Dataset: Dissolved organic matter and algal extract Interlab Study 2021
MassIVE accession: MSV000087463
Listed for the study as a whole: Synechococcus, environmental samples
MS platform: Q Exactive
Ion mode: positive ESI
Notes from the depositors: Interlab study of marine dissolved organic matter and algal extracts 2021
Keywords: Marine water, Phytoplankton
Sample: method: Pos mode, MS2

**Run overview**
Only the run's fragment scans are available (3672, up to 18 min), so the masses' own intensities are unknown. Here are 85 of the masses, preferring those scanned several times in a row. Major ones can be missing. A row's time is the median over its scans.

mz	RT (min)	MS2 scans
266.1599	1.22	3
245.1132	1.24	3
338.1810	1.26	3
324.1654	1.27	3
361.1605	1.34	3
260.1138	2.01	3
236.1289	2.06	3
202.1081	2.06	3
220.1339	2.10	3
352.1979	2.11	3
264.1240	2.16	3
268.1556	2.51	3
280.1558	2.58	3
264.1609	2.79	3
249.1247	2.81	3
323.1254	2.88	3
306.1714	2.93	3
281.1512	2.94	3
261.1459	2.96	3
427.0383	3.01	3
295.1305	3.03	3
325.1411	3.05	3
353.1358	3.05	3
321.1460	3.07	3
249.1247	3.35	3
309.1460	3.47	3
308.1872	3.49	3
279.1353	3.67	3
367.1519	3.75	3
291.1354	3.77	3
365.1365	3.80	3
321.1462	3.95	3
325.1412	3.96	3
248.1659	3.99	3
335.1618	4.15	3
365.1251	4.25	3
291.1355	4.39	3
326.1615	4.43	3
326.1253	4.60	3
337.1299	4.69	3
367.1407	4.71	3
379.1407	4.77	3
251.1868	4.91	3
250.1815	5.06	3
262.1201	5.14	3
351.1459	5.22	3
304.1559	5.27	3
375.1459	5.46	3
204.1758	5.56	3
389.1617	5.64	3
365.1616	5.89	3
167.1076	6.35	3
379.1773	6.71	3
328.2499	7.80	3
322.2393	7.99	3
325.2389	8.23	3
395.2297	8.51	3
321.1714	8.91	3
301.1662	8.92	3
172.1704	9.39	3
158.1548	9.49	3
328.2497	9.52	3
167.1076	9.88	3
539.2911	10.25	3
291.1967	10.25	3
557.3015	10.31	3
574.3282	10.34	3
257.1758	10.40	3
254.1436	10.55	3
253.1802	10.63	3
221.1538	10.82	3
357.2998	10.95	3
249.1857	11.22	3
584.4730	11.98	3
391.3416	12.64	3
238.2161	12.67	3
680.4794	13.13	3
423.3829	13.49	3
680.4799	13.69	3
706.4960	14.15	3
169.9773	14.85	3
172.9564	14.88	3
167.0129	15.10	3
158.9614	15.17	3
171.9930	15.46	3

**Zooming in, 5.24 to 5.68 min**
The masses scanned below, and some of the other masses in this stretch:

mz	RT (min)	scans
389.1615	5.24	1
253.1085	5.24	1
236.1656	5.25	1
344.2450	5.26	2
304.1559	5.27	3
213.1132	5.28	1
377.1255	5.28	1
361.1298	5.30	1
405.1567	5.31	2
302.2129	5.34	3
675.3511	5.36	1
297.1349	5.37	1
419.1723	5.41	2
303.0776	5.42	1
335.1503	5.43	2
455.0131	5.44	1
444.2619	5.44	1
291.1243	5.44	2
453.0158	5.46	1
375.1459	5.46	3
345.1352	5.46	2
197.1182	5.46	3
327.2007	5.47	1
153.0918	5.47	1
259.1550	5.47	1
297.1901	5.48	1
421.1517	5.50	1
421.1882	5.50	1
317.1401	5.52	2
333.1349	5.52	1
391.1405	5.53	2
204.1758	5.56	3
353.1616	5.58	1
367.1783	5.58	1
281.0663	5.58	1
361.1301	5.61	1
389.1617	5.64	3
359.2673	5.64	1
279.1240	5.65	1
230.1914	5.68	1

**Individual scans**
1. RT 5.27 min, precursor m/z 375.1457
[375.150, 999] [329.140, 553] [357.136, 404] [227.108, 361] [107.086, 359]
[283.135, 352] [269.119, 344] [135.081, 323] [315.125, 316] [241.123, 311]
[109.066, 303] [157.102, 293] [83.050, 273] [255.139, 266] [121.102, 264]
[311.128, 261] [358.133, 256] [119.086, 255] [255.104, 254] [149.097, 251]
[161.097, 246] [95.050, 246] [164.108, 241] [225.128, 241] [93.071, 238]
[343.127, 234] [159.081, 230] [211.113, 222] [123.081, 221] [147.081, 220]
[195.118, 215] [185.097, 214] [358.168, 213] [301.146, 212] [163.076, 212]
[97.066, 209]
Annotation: Ion C20H23O7+, likely [M+H]+ of C20H22O7; structure open.
Annotated peaks:
375.150: precursor
357.136: C20H21O6+ loss of H2O
329.140: C19H21O5+ loss of CH2O2
315.125: C18H19O5+ loss of C2H4O2
311.128: C19H19O4+ loss of CH2O2 + H2O
301.146: C18H21O4+ loss of C2H2O3
283.135: C18H19O3+ loss of C2H4O4
269.119: C17H17O3+
255.139: C17H19O2+
255.104: C16H15O3+
241.123: C16H17O2+
227.108: C15H15O2+
225.128: C16H17O+
211.113: C15H15O+
195.118: C15H15+
185.097: C13H13O+
163.076: C10H11O2+
161.097: C11H13O+
159.081: C11H11O+
157.102: C12H13+
149.097: C10H13O+
147.081: C10H11O+
119.086: C9H11+
109.066: C7H9O+
107.086: C8H11+
97.066: C6H9O+
95.050: C6H7O+
93.071: C7H9+
83.050: C5H7O+

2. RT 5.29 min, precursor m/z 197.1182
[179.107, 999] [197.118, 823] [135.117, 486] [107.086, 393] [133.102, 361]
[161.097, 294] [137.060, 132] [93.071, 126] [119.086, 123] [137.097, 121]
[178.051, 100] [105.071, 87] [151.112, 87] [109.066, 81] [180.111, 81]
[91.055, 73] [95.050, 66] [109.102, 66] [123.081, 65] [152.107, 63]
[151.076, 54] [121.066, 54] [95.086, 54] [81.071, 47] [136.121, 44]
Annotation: Loliolide, C11H16O3, [M+H]+, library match (level 2). SMILES CC1(C)CC(O)CC2(C)OC(=O)C=C12.
Annotated peaks:
197.118: precursor
179.107: C11H15O2+ loss of H2O
161.097: C11H13O+ loss of 2 H2O
151.112: C10H15O+ loss of CH2O2
151.076: C9H11O2+ loss of C2H6O
137.097: C9H13O+ loss of C2H4O2
137.060: C8H9O2+ loss of C3H8O
135.117: C10H15+ loss of CH2O3
121.066: C8H9O+ loss of C3H8O2
119.086: C9H11+ loss of C2H6O3
109.102: C8H13+ loss of C3H4O3
109.066: C7H9O+ loss of C4H8O2
107.086: C8H11+ loss of C3H6O3
105.071: C8H9+ loss of C3H8O3
95.086: C7H11+
95.050: C6H7O+
93.071: C7H9+
91.055: C7H7+
81.071: C6H9+

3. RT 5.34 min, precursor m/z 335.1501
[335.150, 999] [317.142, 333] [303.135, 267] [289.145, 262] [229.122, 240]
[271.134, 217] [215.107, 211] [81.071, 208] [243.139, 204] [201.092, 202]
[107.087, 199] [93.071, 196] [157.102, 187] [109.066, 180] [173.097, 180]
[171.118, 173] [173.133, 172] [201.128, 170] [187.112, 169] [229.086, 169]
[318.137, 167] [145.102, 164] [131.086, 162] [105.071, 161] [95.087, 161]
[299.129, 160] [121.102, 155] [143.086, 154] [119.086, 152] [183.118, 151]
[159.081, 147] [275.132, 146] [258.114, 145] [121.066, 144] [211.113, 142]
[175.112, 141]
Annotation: Ion C18H23O6+, likely [M+H]+ of C18H22O6; structure open.
Annotated peaks:
335.150: precursor
317.142: C18H21O5+ loss of H2O
299.129: C18H19O4+ loss of 2 H2O
289.145: C17H21O4+ loss of CH2O2
271.134: C17H19O3+ loss of CH2O2 + H2O
243.139: C16H19O2+ loss of C2H4O4
229.122: C15H17O2+
215.107: C14H15O2+
211.113: C15H15O+
201.128: C14H17O+
201.092: C13H13O2+
187.112: C13H15O+
183.118: C14H15+
175.112: C12H15O+
173.133: C13H17+
173.097: C12H13O+
171.118: C13H15+
159.081: C11H11O+
157.102: C12H13+
145.102: C11H13+
143.086: C11H11+
131.086: C10H11+
121.066: C8H9O+
119.086: C9H11+
109.066: C7H9O+
107.087: C8H11+
105.071: C8H9+
95.087: C7H11+
93.071: C7H9+
81.071: C6H9+

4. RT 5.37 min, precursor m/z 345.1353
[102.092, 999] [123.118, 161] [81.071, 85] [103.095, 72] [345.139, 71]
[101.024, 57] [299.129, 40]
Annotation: Tentative composition C19H21O6+. A better scan would help confirm this. Some main peaks are unassigned, so the spectrum may be mixed.

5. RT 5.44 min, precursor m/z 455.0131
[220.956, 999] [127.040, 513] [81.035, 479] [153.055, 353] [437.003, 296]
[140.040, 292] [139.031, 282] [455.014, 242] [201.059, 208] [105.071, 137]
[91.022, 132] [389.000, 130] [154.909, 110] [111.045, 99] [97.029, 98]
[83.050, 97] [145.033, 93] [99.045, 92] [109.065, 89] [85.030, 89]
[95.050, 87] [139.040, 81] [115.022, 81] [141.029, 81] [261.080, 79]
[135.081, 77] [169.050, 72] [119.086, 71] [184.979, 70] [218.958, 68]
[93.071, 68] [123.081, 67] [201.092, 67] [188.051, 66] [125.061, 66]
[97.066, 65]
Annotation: Neutral losses: H2O to 437.003. Low-mass fragments fit 139.040 C7H7O3+, 125.061 C7H9O2+, 119.086 C9H11+, 111.045 C6H7O2+, 105.071 C8H9+, 97.066 C6H9O+, 97.029 C5H5O2+, 95.050 C6H7O+, 93.071 C7H9+, 85.030 C4H5O2+, 83.050 C5H7O+, 81.035 C5H5O+.

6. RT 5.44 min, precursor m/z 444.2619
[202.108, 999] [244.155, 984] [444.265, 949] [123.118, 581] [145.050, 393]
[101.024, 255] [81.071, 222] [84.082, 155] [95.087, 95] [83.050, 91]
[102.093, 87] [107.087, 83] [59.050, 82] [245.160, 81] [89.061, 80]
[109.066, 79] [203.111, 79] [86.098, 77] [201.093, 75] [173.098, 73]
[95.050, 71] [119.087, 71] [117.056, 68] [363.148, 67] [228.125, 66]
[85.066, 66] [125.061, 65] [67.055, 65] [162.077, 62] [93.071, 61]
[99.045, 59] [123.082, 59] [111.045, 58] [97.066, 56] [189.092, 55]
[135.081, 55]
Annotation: Ranked ion formulas (unconfirmed): C22H38NO8+ 0.60. If C22H38NO8+: peaks explained: 244.155 C12H22NO4+, 228.125 C11H18NO4+, 202.108 C9H16NO4+, 201.093 C13H13O2+, 189.092 C12H13O2+, 173.098 C12H13O+, 162.077 C6H12NO4+, 145.050 C6H9O4+, 125.061 C7H9O2+, 123.118 C9H15+, 119.087 C9H11+, 117.056 C5H9O3+, 111.045 C6H7O2+, 109.066 C7H9O+, 107.087 C8H11+, 101.024 C4H5O3+, 99.045 C5H7O2+, 97.066 C6H9O+, 95.087 C7H11+, 95.050 C6H7O+, 93.071 C7H9+, 89.061 C4H9O2+, 85.066 C5H9O+, 83.050 C5H7O+, 81.071 C6H9+, 67.055 C5H7+, 59.050 C3H7O+.

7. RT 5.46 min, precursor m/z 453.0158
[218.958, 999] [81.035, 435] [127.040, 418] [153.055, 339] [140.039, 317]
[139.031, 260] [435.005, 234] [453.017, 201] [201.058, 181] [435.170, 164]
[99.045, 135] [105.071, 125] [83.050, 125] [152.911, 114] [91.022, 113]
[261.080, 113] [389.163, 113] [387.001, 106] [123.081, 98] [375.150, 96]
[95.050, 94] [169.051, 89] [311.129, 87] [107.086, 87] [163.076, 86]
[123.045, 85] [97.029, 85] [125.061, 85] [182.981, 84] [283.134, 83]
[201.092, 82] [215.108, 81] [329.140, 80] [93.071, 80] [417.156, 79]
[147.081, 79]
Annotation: Neutral losses: H2O to 435.005. Low-mass fragments fit 107.086 C8H11+, 105.071 C8H9+, 99.045 C5H7O2+, 97.029 C5H5O2+, 95.050 C6H7O+, 93.071 C7H9+, 83.050 C5H7O+, 81.035 C5H5O+.

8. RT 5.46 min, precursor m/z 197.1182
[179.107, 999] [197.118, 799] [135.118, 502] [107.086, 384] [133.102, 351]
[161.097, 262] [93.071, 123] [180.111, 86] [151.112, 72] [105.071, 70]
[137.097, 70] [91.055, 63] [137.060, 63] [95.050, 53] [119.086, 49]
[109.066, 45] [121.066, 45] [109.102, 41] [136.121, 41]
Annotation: Putatively Loliolide (C11H16O3, [M+H]+): CC1(C)CC(O)CC2(C)OC(=O)C=C12. Belongs to Organoheterocyclic compounds > Benzofurans.
Annotated peaks:
197.118: precursor
179.107: C11H15O2+ loss of H2O
161.097: C11H13O+ loss of 2 H2O
151.112: C10H15O+ loss of CH2O2
137.097: C9H13O+ loss of C2H4O2
137.060: C8H9O2+ loss of C3H8O
135.118: C10H15+ loss of CH2O3
121.066: C8H9O+ loss of C3H8O2
119.086: C9H11+ loss of C2H6O3
109.102: C8H13+ loss of C3H4O3
109.066: C7H9O+ loss of C4H8O2
107.086: C8H11+ loss of C3H6O3
105.071: C8H9+ loss of C3H8O3
95.050: C6H7O+
93.071: C7H9+
91.055: C7H7+

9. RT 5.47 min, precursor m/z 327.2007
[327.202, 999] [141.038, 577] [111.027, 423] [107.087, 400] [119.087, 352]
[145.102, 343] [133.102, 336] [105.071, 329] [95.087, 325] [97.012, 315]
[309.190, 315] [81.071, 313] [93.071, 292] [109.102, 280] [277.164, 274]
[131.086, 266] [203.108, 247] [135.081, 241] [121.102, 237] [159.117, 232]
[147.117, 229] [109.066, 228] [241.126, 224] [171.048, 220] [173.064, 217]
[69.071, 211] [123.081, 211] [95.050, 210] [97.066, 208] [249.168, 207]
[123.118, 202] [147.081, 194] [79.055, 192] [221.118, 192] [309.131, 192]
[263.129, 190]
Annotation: Tentative composition C18H31O3S+. A better scan would help confirm this.
Annotated peaks:
327.202: precursor
309.190: C18H29O2S+ loss of H2O
277.164: C17H25OS+
249.168: C16H25S+ loss of C2H6O3
241.126: C13H21O2S+ loss of C5H10O
221.118: C13H17O3+
173.064: C8H13O2S+
171.048: C8H11O2S+
159.117: C12H15+
147.117: C11H15+
147.081: C10H11O+
145.102: C11H13+
141.038: C7H9OS+
131.086: C10H11+
123.118: C9H15+
119.087: C9H11+
111.027: C6H7S+
109.102: C8H13+
109.066: C7H9O+
107.087: C8H11+
105.071: C8H9+
97.066: C6H9O+
97.012: C5H5S+
95.087: C7H11+
95.050: C6H7O+
93.071: C7H9+
81.071: C6H9+
79.055: C6H7+
69.071: C5H9+

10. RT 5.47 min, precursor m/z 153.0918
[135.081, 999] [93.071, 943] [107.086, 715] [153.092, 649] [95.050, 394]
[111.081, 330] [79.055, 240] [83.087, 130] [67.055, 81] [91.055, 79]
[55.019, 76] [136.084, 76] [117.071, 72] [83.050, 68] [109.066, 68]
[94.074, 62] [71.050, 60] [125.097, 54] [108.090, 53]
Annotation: The ion is C9H13O2+.
Annotated peaks:
153.092: precursor
125.097: C8H13O+ loss of CO
117.071: C9H9+ loss of 2 H2O
111.081: C7H11O+ loss of C2H2O
109.066: C7H9O+ loss of C2H4O
107.086: C8H11+ loss of CH2O2
95.050: C6H7O+ loss of C3H6O
93.071: C7H9+ loss of C2H4O2
91.055: C7H7+ loss of C2H6O2
83.087: C6H11+ loss of C3H2O2
83.050: C5H7O+ loss of C4H6O
79.055: C6H7+ loss of C3H6O2
71.050: C4H7O+ loss of C5H6O
67.055: C5H7+ loss of C4H6O2
55.019: C3H3O+ loss of C6H10O

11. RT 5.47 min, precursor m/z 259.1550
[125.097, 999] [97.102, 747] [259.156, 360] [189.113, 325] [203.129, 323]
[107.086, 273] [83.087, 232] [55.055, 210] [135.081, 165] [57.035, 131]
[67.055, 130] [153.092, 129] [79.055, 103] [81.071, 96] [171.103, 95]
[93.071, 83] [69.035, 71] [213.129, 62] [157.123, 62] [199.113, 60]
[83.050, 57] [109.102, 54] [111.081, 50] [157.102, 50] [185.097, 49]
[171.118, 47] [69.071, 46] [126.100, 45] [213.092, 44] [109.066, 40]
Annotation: Ion C13H23O5+, likely [M+H]+ of C13H22O5; structure open.
Annotated peaks:
259.156: precursor
203.129: C10H19O4+ loss of C3H4O
189.113: C9H17O4+ loss of C4H6O
171.103: C9H15O3+ loss of C4H8O2
157.123: C9H17O2+
157.102: C12H13+
153.092: C9H13O2+
125.097: C8H13O+
111.081: C7H11O+
109.102: C8H13+
109.066: C7H9O+
107.086: C8H11+
97.102: C7H13+
93.071: C7H9+
83.087: C6H11+
83.050: C5H7O+
81.071: C6H9+
79.055: C6H7+
69.071: C5H9+
69.035: C4H5O+
67.055: C5H7+
57.035: C3H5O+
55.055: C4H7+
Ranked candidates for C13H22O5 [M+H]+:
COC(=O)CCCCCCCC(=O)OCC1CO1 (in silico): 0.05
9-[(3-methyloxiran-2-yl)methoxy]-9-oxononanoic acid, CC1OC1COC(=O)CCCCCCCC(=O)O: 0.04
10-(oxiran-2-ylmethoxy)-10-oxodecanoic acid, O=C(O)CCCCCCCCC(=O)OCC1CO1: 0.03
none of these: 0.88

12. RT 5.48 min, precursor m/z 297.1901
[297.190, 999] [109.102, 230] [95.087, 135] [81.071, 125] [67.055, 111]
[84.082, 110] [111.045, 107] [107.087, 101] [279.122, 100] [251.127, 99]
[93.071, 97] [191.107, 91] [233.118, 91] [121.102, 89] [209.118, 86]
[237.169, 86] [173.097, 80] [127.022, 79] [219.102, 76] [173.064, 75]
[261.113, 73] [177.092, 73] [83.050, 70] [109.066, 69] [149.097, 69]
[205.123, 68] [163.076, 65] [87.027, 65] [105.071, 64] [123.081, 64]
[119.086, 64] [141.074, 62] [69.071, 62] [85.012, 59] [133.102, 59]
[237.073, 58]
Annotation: Neutral losses: C2H4O2 to 237.169. Low-mass fragments fit 119.086 C9H11+, 111.045 C6H7O2+, 109.102 C8H13+, 109.066 C7H9O+, 107.087 C8H11+, 105.071 C8H9+, 95.087 C7H11+, 93.071 C7H9+, 84.082 C5H10N+, 83.050 C5H7O+, 81.071 C6H9+, 69.071 C5H9+, 67.055 C5H7+. Often a marker: 84.082 (lysine or pipecolate immonium); isomers are possible.

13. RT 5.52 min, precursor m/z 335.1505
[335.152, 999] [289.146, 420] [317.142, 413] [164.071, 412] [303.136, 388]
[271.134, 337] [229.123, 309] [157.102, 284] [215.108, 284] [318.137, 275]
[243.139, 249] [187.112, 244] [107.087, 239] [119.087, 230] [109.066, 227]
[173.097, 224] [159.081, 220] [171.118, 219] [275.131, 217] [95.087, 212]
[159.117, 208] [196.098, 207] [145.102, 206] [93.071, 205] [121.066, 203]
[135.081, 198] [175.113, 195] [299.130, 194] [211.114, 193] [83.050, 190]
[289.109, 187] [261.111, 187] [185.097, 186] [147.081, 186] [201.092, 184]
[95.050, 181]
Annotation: Ion C18H23O6+, likely [M+H]+ of C18H22O6; structure open.
Annotated peaks:
335.152: precursor
317.142: C18H21O5+ loss of H2O
299.130: C18H19O4+ loss of 2 H2O
289.146: C17H21O4+ loss of CH2O2
289.109: C16H17O5+ loss of C2H6O
275.131: C16H19O4+ loss of C2H4O2
271.134: C17H19O3+ loss of CH2O2 + H2O
243.139: C16H19O2+ loss of C2H4O4
229.123: C15H17O2+
215.108: C14H15O2+
211.114: C15H15O+
201.092: C13H13O2+
187.112: C13H15O+
185.097: C13H13O+
175.113: C12H15O+
173.097: C12H13O+
171.118: C13H15+
159.117: C12H15+
159.081: C11H11O+
157.102: C12H13+
147.081: C10H11O+
145.102: C11H13+
121.066: C8H9O+
119.087: C9H11+
109.066: C7H9O+
107.087: C8H11+
95.087: C7H11+
95.050: C6H7O+
93.071: C7H9+
83.050: C5H7O+

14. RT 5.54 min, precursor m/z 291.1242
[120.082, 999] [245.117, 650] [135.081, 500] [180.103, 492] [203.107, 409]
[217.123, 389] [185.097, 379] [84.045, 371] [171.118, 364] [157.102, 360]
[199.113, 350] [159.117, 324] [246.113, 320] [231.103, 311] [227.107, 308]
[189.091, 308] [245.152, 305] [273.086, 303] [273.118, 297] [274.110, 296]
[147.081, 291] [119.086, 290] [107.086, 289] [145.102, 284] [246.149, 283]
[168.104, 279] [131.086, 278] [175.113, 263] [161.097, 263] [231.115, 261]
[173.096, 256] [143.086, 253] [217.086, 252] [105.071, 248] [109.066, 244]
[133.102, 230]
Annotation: Neutral losses: C2H4O2 to 231.103, CH2O2 + H2O to 227.107, C2H2O3 to 217.123. Low-mass fragments fit 171.118 C13H15+, 168.104 C9H14NO2+, 159.117 C12H15+, 157.102 C12H13+, 145.102 C11H13+, 143.086 C11H11+, 131.086 C10H11+, 120.082 C8H10N+, 119.086 C9H11+, 109.066 C7H9O+, 107.086 C8H11+, 105.071 C8H9+, 84.045 C4H6NO+. Often a marker: 120.082 (phenylalanine immonium), 84.045 (glutamate or glutamine fragment); isomers are possible.

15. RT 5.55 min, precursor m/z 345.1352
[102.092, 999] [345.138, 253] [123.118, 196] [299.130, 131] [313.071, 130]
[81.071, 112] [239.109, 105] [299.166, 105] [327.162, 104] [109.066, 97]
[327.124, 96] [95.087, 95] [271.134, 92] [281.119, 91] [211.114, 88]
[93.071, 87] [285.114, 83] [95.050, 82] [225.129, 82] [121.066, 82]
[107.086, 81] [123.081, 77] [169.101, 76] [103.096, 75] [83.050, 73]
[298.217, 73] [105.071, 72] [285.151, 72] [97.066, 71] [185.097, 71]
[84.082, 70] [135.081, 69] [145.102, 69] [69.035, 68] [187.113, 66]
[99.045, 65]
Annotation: Ion C19H21O6+, likely [M+H]+ of C19H20O6; structure open.

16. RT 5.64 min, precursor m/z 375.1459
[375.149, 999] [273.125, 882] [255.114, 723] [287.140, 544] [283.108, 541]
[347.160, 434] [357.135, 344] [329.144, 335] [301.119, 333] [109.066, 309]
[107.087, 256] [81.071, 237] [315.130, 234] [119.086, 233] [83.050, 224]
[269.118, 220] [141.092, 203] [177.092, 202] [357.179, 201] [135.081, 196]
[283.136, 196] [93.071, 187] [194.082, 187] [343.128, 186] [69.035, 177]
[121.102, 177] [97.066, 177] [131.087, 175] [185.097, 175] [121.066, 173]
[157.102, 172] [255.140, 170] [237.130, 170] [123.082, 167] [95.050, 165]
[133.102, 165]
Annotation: Ion C20H23O7+, likely [M+H]+ of C20H22O7; structure open.
Annotated peaks:
375.149: precursor
357.135: C20H21O6+ loss of H2O
283.136: C18H19O3+ loss of C2H4O4
269.118: C17H17O3+
255.140: C17H19O2+
237.130: C17H17O+
185.097: C13H13O+
177.092: C11H13O2+
157.102: C12H13+
141.092: C8H13O2+
131.087: C10H11+
121.066: C8H9O+
119.086: C9H11+
109.066: C7H9O+
107.087: C8H11+
97.066: C6H9O+
95.050: C6H7O+
93.071: C7H9+
83.050: C5H7O+
81.071: C6H9+
69.035: C4H5O+

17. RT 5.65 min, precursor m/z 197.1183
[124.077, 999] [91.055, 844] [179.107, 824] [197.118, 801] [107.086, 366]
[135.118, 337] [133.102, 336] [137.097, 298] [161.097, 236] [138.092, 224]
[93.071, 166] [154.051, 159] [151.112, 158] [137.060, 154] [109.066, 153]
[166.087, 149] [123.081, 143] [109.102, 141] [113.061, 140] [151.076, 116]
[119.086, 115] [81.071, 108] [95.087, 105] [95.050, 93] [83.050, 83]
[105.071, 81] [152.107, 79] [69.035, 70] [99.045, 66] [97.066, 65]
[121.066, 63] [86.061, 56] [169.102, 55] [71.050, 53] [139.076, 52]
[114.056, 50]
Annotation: [M+H]+ of C11H16O3, probably Loliolide, CC1(C)CC(O)CC2(C)OC(=O)C=C12. Class: Benzofurans.
Annotated peaks:
197.118: precursor
179.107: C11H15O2+ loss of H2O
161.097: C11H13O+ loss of 2 H2O
151.112: C10H15O+ loss of CH2O2
151.076: C9H11O2+ loss of C2H6O
139.076: C8H11O2+ loss of C3H6O
137.097: C9H13O+ loss of C2H4O2
137.060: C8H9O2+ loss of C3H8O
135.118: C10H15+ loss of CH2O3
121.066: C8H9O+ loss of C3H8O2
119.086: C9H11+ loss of C2H6O3
113.061: C6H9O2+ loss of C5H8O
109.102: C8H13+ loss of C3H4O3
109.066: C7H9O+ loss of C4H8O2
107.086: C8H11+ loss of C3H6O3
105.071: C8H9+ loss of C3H8O3
99.045: C5H7O2+ loss of C6H10O
97.066: C6H9O+
95.087: C7H11+
95.050: C6H7O+
93.071: C7H9+
91.055: C7H7+
83.050: C5H7O+
81.071: C6H9+
71.050: C4H7O+
69.035: C4H5O+
Ranked candidates for C11H16O3 [M+H]+:
Loliolide, CC1(C)CC(O)CC2(C)OC(=O)C=C12: 0.78
none of these: 0.22

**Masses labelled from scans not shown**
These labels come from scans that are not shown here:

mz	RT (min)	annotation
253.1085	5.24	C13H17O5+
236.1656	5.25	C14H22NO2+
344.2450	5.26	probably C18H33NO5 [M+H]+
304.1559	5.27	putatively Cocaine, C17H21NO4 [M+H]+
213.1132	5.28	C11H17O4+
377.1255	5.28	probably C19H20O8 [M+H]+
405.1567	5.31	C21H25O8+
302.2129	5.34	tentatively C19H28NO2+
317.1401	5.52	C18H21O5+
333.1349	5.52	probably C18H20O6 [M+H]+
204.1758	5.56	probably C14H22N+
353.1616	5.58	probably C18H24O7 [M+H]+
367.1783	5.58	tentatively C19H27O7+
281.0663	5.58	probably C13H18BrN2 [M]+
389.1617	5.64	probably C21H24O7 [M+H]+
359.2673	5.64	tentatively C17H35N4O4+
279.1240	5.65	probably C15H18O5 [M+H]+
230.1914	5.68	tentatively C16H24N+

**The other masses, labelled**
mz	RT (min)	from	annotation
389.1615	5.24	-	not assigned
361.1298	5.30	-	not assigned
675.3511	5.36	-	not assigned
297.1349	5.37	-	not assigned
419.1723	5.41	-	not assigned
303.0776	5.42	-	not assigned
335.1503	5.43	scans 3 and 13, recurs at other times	probably C18H22O6 [M+H]+ (perhaps background, or a peak's tail)
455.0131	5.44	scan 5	not assigned
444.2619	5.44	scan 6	not assigned
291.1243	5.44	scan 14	not assigned
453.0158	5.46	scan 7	not assigned
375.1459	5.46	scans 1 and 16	probably C20H22O7 [M+H]+
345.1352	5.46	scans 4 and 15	probably C19H20O6 [M+H]+
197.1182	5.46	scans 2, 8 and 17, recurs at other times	putatively Loliolide, C11H16O3 [M+H]+ (perhaps background, or a peak's tail)
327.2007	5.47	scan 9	tentatively C18H31O3S+
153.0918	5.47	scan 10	C9H13O2+
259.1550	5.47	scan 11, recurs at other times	probably C13H22O5 [M+H]+ (perhaps background, or a peak's tail)
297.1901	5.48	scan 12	not assigned
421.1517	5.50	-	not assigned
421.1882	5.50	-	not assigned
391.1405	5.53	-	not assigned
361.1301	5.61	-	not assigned